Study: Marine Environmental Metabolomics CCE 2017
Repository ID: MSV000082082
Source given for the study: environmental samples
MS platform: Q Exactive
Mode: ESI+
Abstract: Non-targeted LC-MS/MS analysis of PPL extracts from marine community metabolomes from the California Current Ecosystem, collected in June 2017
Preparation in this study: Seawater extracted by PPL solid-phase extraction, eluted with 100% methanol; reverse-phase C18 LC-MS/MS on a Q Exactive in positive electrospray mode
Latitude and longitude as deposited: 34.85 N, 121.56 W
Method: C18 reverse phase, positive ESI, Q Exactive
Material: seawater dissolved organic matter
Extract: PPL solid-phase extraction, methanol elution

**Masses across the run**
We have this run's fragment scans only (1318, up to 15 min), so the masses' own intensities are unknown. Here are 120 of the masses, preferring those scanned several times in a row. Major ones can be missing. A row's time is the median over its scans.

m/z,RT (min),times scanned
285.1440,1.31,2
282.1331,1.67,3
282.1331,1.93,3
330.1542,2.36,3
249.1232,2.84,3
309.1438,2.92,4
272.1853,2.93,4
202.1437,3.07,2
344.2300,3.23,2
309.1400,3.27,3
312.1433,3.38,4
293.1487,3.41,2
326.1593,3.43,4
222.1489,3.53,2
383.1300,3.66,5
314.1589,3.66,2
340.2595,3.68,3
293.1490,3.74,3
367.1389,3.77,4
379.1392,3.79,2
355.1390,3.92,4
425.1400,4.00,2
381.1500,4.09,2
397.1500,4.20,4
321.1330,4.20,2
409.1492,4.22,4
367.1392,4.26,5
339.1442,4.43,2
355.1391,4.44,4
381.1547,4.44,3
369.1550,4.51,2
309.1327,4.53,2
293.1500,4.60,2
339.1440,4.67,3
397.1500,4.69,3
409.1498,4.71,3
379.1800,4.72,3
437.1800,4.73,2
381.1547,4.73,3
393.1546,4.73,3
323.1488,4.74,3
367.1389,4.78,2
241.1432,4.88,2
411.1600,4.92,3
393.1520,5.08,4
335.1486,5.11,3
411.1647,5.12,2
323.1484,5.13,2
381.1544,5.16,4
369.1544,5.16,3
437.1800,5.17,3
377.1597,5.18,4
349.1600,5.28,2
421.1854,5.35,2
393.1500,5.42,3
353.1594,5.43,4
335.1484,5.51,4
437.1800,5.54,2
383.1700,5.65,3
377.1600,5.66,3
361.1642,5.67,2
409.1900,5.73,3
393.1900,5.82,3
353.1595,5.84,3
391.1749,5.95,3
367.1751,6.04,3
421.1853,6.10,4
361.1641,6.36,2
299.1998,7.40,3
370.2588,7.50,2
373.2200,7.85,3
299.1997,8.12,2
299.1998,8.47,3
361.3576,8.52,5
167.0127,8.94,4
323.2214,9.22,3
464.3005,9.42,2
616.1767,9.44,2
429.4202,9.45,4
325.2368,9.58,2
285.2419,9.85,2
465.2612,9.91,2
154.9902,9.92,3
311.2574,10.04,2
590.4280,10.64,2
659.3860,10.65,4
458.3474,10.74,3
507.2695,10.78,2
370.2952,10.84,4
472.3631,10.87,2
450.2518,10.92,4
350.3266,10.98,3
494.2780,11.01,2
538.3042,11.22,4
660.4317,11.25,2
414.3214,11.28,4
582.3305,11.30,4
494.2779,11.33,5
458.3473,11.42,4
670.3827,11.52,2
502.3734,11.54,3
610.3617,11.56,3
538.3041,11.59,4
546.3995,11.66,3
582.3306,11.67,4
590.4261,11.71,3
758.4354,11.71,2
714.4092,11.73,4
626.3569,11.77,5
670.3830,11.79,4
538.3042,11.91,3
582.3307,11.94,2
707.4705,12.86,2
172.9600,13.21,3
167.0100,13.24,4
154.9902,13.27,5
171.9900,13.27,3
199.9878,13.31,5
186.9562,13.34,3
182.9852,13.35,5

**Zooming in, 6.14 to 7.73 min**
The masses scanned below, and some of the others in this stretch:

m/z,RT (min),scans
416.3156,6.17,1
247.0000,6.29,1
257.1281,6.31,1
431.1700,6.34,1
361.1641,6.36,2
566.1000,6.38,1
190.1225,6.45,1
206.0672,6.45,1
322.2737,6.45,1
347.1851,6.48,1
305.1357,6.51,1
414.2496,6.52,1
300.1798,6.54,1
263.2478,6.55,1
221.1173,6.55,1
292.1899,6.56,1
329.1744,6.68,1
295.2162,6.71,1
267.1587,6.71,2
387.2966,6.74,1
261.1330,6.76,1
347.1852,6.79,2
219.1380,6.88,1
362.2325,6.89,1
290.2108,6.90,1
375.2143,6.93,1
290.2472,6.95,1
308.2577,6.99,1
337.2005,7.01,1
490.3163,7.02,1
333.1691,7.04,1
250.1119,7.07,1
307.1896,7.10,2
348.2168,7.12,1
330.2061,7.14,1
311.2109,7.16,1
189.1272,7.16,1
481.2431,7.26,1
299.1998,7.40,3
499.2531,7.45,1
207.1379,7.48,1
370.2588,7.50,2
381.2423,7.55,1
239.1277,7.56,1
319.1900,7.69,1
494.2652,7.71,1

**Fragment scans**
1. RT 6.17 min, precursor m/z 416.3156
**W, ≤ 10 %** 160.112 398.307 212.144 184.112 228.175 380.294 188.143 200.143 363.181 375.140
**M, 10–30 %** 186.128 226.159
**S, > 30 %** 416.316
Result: The ion is C26H42NO3+.
Peak assignments:
  160.112: C11H14N+
  184.112: C13H14N+
  186.128: C13H16N+
  188.143: C13H18N+
  200.143: C14H18N+
  212.144: C15H18N+
  226.159: C16H20N+ (loss of C10H22O3)
  228.175: C16H22N+ (loss of C10H20O3)
  380.294: C26H38NO+ (loss of 2 H2O)
  398.307: C26H40NO2+ (loss of H2O)
  416.316: C26H42NO3+ (precursor)

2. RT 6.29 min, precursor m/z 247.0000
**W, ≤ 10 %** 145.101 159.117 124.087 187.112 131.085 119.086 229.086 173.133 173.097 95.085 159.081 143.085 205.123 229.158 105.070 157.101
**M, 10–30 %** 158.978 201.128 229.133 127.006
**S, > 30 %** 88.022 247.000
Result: Tentative composition C6H12N2NaOS3+.
Peak assignments:
  88.022: C3H6NS+ (loss of C3H6NNaOS2)
  247.000: C6H12N2NaOS3+ (precursor)
Candidates for C6H12N2OS3 [M+Na]+, with the chance of each:
  7% CN(C)C(=O)SSC(=S)N(C)C
  3% CN(C)C(=S)OSC(=S)N(C)C (in silico)
  3% CN(C)C(=S)S(=O)C(=S)N(C)C (in silico)
  87% something else

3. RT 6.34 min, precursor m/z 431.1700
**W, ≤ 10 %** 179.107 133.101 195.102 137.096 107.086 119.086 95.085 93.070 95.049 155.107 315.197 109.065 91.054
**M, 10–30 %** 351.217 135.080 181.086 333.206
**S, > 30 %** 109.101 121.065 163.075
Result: Tentative composition C23H27O8+. Another ion of the same compound would help confirm this.
Peak assignments:
  93.070: C7H9+
  95.049: C6H7O+
  95.085: C7H11+
  107.086: C8H11+
  109.101: C8H13+
  119.086: C9H11+
  121.065: C8H9O+
  133.101: C10H13+
  135.080: C9H11O+
  137.096: C9H13O+
  163.075: C10H11O2+
  179.107: C11H15O2+
  181.086: C10H13O3+
  195.102: C11H15O3+

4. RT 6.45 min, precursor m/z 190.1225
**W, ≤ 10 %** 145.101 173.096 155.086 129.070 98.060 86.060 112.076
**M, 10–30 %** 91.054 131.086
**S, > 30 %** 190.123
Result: C12H16NO+; most likely C12H15NO as [M+H]+. No structure assigned.
Peak assignments:
  91.054: C7H7+ (loss of C5H9NO)
  98.060: C5H8NO+ (loss of C7H8)
  129.070: C10H9+ (loss of C2H7NO)
  131.086: C10H11+ (loss of C2H5NO)
  145.101: C11H13+ (loss of CH3NO)
  155.086: C12H11+ (loss of H2O + NH3)
  173.096: C12H13O+ (loss of NH3)
  190.123: C12H16NO+ (precursor)

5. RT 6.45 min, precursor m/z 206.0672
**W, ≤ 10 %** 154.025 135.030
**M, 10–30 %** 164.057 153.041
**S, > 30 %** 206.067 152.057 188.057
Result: The ion is C8H8N5O2+.
Peak assignments:
  152.057: C5H6N5O+ (loss of C3H2O)
  153.041: C5H5N4O2+ (loss of C3H3N)
  164.057: C6H6N5O+ (loss of C2H2O)
  188.057: C8H6N5O+ (loss of H2O)
  206.067: C8H8N5O2+ (precursor)

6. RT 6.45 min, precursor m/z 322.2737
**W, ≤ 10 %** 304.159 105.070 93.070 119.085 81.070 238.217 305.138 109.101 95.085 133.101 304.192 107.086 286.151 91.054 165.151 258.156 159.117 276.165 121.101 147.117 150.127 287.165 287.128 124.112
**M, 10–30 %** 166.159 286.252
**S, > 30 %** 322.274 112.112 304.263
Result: The ion is C20H36NO2+.
Peak assignments:
  81.070: C6H9+
  91.054: C7H7+
  93.070: C7H9+
  95.085: C7H11+
  105.070: C8H9+
  107.086: C8H11+
  109.101: C8H13+
  112.112: C7H14N+
  119.085: C9H11+
  133.101: C10H13+ (loss of C10H23NO2)
  166.159: C11H20N+ (loss of C9H16O2)
  238.217: C15H28NO+ (loss of C5H8O)
  286.252: C20H32N+ (loss of 2 H2O)
  304.263: C20H34NO+ (loss of H2O)
  322.274: C20H36NO2+ (precursor)
Candidates for C20H35NO2 [M+H]+, with the chance of each:
  18% CCC(O)C(C)=CCC(C)C=C1CN2CCCCC2C(C)(O)C1
  82% something else

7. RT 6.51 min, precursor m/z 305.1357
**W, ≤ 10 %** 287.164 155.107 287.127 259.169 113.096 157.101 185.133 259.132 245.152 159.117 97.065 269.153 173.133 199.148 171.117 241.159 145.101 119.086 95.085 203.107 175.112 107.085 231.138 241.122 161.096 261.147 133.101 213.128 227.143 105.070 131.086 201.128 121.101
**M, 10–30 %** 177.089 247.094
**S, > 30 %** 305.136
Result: C15H22NaO5+; most likely C15H22O5 as [M+Na]+. No structure assigned.
Peak assignments:
  95.085: C7H11+
  97.065: C6H9O+
  105.070: C8H9+
  107.085: C8H11+ (loss of C7H11NaO5)
  113.096: C7H13O+ (loss of C8H9NaO4)
  119.086: C9H11+ (loss of C6H11NaO5)
  121.101: C9H13+ (loss of C6H9NaO5)
  131.086: C10H11+ (loss of C5H11NaO5)
  133.101: C10H13+ (loss of C5H9NaO5)
  145.101: C11H13+ (loss of C4H9NaO5)
  155.107: C9H15O2+ (loss of C6H7NaO3)
  157.101: C12H13+
  159.117: C12H15+ (loss of C3H7NaO5)
  161.096: C11H13O+ (loss of C4H9NaO4)
  171.117: C13H15+
  173.133: C13H17+ (loss of C2H5NaO5)
  175.112: C12H15O+ (loss of C3H7NaO4)
  177.089: C9H14NaO2+ (loss of C6H8O3)
  185.133: C14H17+
  201.128: C14H17O+
  203.107: C13H15O2+
  213.128: C15H17O+
  231.138: C15H19O2+
  247.094: C12H16NaO4+ (loss of C3H6O)
  261.147: C14H22NaO3+ (loss of CO2)
  305.136: C15H22NaO5+ (precursor)

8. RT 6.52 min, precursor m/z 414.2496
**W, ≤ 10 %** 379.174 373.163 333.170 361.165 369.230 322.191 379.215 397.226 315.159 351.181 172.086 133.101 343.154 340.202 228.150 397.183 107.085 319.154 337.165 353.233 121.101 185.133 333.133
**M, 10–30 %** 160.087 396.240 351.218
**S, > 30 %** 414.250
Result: Tentative composition C22H32N5O3+.
Peak assignments:
  133.101: C10H13+
  160.087: C9H10N3+
  172.086: C10H10N3+
  228.150: C14H18N3+ (loss of C8H14N2O3)
  322.191: C20H24N3O+ (loss of C2H8N2O2)
  340.202: C20H26N3O2+ (loss of C2H6N2O)
  351.181: C20H23N4O2+
  351.218: C21H27N4O+ (loss of CH5NO2)
  369.230: C21H29N4O2+ (loss of CH3NO)
  396.240: C22H30N5O2+ (loss of H2O)
  414.250: C22H32N5O3+ (precursor)

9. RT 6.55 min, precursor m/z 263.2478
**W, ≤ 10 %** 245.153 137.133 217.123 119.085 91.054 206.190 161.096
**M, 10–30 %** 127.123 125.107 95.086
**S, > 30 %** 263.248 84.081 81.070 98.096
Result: The ion is C17H31N2+.
Peak assignments:
  81.070: C6H9+ (loss of C11H22N2)
  84.081: C5H10N+ (loss of C12H21N)
  95.086: C7H11+ (loss of C10H20N2)
  98.096: C6H12N+ (loss of C11H19N)
  125.107: C7H13N2+ (loss of C10H18)
  127.123: C7H15N2+ (loss of C10H16)
  137.133: C10H17+ (loss of C7H14N2)
  263.248: C17H31N2+ (precursor)

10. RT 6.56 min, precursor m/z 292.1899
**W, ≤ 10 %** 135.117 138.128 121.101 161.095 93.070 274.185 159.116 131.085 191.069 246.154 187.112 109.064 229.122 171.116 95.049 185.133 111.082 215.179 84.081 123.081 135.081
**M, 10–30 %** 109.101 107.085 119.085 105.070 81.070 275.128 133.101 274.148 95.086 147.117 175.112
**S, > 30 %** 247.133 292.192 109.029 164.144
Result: The ion is C17H26NO3+.
Peak assignments:
  81.070: C6H9+
  84.081: C5H10N+
  93.070: C7H9+ (loss of C10H17NO3)
  95.049: C6H7O+ (loss of C11H19NO2)
  95.086: C7H11+ (loss of C10H15NO3)
  105.070: C8H9+ (loss of C9H17NO3)
  107.085: C8H11+ (loss of C9H15NO3)
  109.029: C6H5O2+ (loss of C11H21NO)
  109.064: C7H9O+ (loss of C10H17NO2)
  109.101: C8H13+ (loss of C9H13NO3)
  119.085: C9H11+ (loss of C8H15NO3)
  121.101: C9H13+ (loss of C8H13NO3)
  123.081: C8H11O+ (loss of C9H15NO2)
  131.085: C10H11+ (loss of C7H15NO3)
  133.101: C10H13+ (loss of C7H13NO3)
  135.081: C9H11O+ (loss of C8H15NO2)
  135.117: C10H15+ (loss of C7H11NO3)
  138.128: C9H16N+ (loss of C8H10O3)
  147.117: C11H15+ (loss of C6H11NO3)
  159.116: C12H15+ (loss of C5H11NO3)
  161.095: C11H13O+ (loss of C6H13NO2)
  164.144: C11H18N+ (loss of C6H8O3)
  171.116: C13H15+ (loss of C4H11NO3)
  175.112: C12H15O+ (loss of C5H11NO2)
  185.133: C14H17+ (loss of C3H9NO3)
  187.112: C13H15O+ (loss of C4H11NO2)
  215.179: C16H23+ (loss of CH3NO3)
  229.122: C15H17O2+
  247.133: C15H19O3+ (loss of C2H7N)
  292.192: C17H26NO3+ (precursor)

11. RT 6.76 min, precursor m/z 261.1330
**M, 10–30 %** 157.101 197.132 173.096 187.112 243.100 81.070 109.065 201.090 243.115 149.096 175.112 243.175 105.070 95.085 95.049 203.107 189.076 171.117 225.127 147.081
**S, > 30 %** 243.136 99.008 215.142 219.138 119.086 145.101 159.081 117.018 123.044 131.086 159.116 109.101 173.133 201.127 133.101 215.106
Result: Tentative composition C12H21O6+. The call may need more than this one scan.
Peak assignments:
  81.070: C6H9+ (loss of C6H12O6)
  95.049: C6H7O+ (loss of C6H14O5)
  95.085: C7H11+ (loss of C5H10O6)
  99.008: C4H3O3+ (loss of C8H18O3)
  105.070: C8H9+
  109.065: C7H9O+ (loss of C5H12O5)
  109.101: C8H13+ (loss of C4H8O6)
  117.018: C4H5O4+ (loss of C8H16O2)
  119.086: C9H11+
  123.044: C7H7O2+
  131.086: C10H11+
  133.101: C10H13+
  145.101: C11H13+
  147.081: C10H11O+
  149.096: C10H13O+
  159.081: C11H11O+
  189.076: C8H13O5+ (loss of C4H8O)

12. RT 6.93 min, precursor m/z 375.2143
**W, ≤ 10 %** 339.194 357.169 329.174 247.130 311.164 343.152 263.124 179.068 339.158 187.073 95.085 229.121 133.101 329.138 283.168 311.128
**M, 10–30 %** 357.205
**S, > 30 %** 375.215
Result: C20H32NaO5+; most likely C20H32O5 as [M+Na]+. No structure assigned.
Peak assignments:
  95.085: C7H11+
  133.101: C10H13+
  179.068: C8H12NaO3+ (loss of C12H20O2)
  187.073: C10H12NaO2+ (loss of C10H20O3)
  247.130: C13H20NaO3+ (loss of C7H12O2)
  263.124: C13H20NaO4+ (loss of C7H12O)
  283.168: C19H23O2+
  357.205: C20H30NaO4+ (loss of H2O)
  375.215: C20H32NaO5+ (precursor)

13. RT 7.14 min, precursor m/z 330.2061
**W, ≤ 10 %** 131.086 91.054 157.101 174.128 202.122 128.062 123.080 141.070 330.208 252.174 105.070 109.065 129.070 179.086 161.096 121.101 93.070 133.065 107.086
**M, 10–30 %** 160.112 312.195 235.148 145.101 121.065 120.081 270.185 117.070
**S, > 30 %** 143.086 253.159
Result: The ion is C20H28NO3+.
Peak assignments:
  91.054: C7H7+
  105.070: C8H9+
  109.065: C7H9O+
  117.070: C9H9+
  120.081: C8H10N+
  121.065: C8H9O+
  123.080: C8H11O+
  129.070: C10H9+
  131.086: C10H11+ (loss of C10H17NO3)
  141.070: C11H9+ (loss of C9H19NO3)
  143.086: C11H11+ (loss of C9H17NO3)
  145.101: C11H13+ (loss of C9H15NO3)
  157.101: C12H13+ (loss of C8H15NO3)
  160.112: C11H14N+ (loss of C9H14O3)
  161.096: C11H13O+ (loss of C9H15NO2)
  174.128: C12H16N+ (loss of C8H12O3)
  179.086: C14H11+
  202.122: C13H16NO+ (loss of C7H12O2)
  235.148: C18H19+
  252.174: C18H22N+ (loss of C2H6O3)
  253.159: C18H21O+ (loss of C2H7NO2)
  270.185: C18H24NO+ (loss of C2H4O2)
  312.195: C20H26NO2+ (loss of H2O)
  330.208: C20H28NO3+ (precursor)

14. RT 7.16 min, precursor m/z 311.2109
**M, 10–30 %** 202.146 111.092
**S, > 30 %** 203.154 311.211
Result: Tentative composition C20H27N2O+.
Peak assignments:
  111.092: C6H11N2+
  202.146: C13H18N2+•
  203.154: C13H19N2+ (loss of C7H8O)
  311.211: C20H27N2O+ (precursor)

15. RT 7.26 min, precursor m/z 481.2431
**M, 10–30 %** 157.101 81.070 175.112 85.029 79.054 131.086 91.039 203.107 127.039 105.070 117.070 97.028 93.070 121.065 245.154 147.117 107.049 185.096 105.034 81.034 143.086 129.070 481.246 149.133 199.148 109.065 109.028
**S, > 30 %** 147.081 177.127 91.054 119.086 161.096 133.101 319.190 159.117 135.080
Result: The ion is C25H37O9+.
Peak assignments:
  79.054: C6H7+
  81.034: C5H5O+
  81.070: C6H9+
  85.029: C4H5O2+
  91.039: C3H7O3+
  91.054: C7H7+
  93.070: C7H9+
  97.028: C5H5O2+
  105.034: C7H5O+
  105.070: C8H9+
  107.049: C7H7O+
  109.028: C6H5O2+
  109.065: C7H9O+
  117.070: C9H9+
  119.086: C9H11+
  121.065: C8H9O+
  127.039: C6H7O3+
  129.070: C10H9+
  131.086: C10H11+
  133.101: C10H13+
  135.080: C9H11O+
  143.086: C11H11+
  147.081: C10H11O+
  147.117: C11H15+
  149.133: C11H17+
  157.101: C12H13+
  159.117: C12H15+
  161.096: C11H13O+
  175.112: C12H15O+
  177.127: C12H17O+
  185.096: C13H13O+
  199.148: C15H19+
  203.107: C13H15O2+
  245.154: C16H21O2+
  319.190: C19H27O4+ (loss of C6H10O5)
  481.246: C25H37O9+ (precursor)

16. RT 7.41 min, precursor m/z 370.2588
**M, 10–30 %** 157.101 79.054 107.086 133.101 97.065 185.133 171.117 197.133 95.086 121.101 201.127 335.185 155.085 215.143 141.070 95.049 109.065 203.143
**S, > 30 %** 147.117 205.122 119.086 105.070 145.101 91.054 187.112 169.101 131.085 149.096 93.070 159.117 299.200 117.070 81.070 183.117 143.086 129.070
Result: C20H36NO5+; most likely C20H32O5 as [M+NH4]+. No structure assigned.
Peak assignments:
  79.054: C6H7+
  81.070: C6H9+
  91.054: C7H7+
  93.070: C7H9+
  95.049: C6H7O+
  95.086: C7H11+
  97.065: C6H9O+
  105.070: C8H9+
  107.086: C8H11+
  109.065: C7H9O+
  117.070: C9H9+
  119.086: C9H11+
  121.101: C9H13+
  129.070: C10H9+
  131.085: C10H11+
  133.101: C10H13+
  141.070: C11H9+
  143.086: C11H11+
  145.101: C11H13+
  147.117: C11H15+
  149.096: C10H13O+
  155.085: C12H11+
  157.101: C12H13+
  159.117: C12H15+
  169.101: C13H13+
  171.117: C13H15+
  183.117: C14H15+
  185.133: C14H17+
  187.112: C13H15O+
  197.133: C15H17+
  201.127: C14H17O+
  203.143: C14H19O+
  299.200: C20H27O2+
Candidates for C20H32O5 [M+NH4]+, with the chance of each:
  11% PGF3alpha (LMFA03010138), CCC=CCC(O)C=CC1C(O)CC(O)C1CC=CCCCC(=O)O
  89% something else

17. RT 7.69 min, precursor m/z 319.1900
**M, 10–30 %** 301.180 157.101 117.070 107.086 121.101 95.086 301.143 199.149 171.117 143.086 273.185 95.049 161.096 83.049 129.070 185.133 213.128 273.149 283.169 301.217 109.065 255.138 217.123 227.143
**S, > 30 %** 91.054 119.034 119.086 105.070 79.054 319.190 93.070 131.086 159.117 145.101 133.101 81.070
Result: The ion is C19H27O4+.
Peak assignments:
  79.054: C6H7+
  81.070: C6H9+
  83.049: C5H7O+
  91.054: C7H7+
  93.070: C7H9+
  95.049: C6H7O+
  95.086: C7H11+
  105.070: C8H9+
  107.086: C8H11+
  109.065: C7H9O+
  117.070: C9H9+
  119.034: C4H7O4+
  119.086: C9H11+
  121.101: C9H13+ (loss of C10H14O4)
  129.070: C10H9+ (loss of C9H18O4)
  131.086: C10H11+ (loss of C9H16O4)
  133.101: C10H13+ (loss of C9H14O4)
  143.086: C11H11+ (loss of C8H16O4)
  145.101: C11H13+ (loss of C8H14O4)
  157.101: C12H13+ (loss of C7H14O4)
  159.117: C12H15+ (loss of C7H12O4)
  161.096: C11H13O+ (loss of C8H14O3)
  171.117: C13H15+ (loss of C6H12O4)
  185.133: C14H17+ (loss of C5H10O4)
  199.149: C15H19+ (loss of C4H8O4)
  213.128: C15H17O+ (loss of C4H10O3)
  217.123: C14H17O2+ (loss of C5H10O2)
  227.143: C16H19O+ (loss of C3H8O3)
  255.138: C17H19O2+
  273.149: C17H21O3+ (loss of C2H6O)
  273.185: C18H25O2+ (loss of CH2O2)
  283.169: C19H23O2+ (loss of 2 H2O)
  301.180: C19H25O3+ (loss of H2O)
  319.190: C19H27O4+ (precursor)

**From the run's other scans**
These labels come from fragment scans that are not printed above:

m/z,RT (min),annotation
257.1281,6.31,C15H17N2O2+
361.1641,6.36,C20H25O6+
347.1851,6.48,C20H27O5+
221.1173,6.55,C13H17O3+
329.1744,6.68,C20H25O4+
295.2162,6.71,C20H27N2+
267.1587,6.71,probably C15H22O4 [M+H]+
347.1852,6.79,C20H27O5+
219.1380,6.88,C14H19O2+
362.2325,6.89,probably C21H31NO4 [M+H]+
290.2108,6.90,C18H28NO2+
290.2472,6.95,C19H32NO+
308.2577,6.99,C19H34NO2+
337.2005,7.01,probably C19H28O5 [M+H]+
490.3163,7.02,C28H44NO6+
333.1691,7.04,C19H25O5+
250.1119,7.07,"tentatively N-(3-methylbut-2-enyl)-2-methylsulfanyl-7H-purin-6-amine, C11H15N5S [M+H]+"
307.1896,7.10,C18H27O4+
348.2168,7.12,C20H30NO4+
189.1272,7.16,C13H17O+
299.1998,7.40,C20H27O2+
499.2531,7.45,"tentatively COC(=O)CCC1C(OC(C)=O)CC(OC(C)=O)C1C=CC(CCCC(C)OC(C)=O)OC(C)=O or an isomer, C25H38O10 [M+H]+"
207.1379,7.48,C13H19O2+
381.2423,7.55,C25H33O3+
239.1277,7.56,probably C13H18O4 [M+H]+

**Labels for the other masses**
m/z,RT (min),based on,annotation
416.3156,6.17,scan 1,C26H42NO3+
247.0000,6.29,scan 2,tentatively C6H12N2NaOS3+
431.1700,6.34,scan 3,tentatively C23H27O8+
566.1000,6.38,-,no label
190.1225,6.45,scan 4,probably C12H15NO [M+H]+
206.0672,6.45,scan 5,C8H8N5O2+
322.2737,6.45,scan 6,C20H36NO2+
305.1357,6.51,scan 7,probably C15H22O5 [M+Na]+
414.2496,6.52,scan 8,tentatively C22H32N5O3+
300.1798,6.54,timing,probably [M+NH4]+ of the molecule that gives 305.1357 (C15H22O5)
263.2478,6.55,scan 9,C17H31N2+
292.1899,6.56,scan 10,C17H26NO3+
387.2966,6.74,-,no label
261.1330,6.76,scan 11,tentatively C12H21O6+
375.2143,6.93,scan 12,probably C20H32O5 [M+Na]+
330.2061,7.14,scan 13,C20H28NO3+
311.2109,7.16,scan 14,tentatively C20H27N2O+
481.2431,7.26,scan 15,C25H37O9+
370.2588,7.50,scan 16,probably C20H32O5 [M+NH4]+
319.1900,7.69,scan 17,C19H27O4+
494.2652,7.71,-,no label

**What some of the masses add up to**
- At 6.51 min, 2 masses probably come from one molecule, C15H22O5: 305.1357 [M+Na]+ and 300.1798 [M+NH4]+.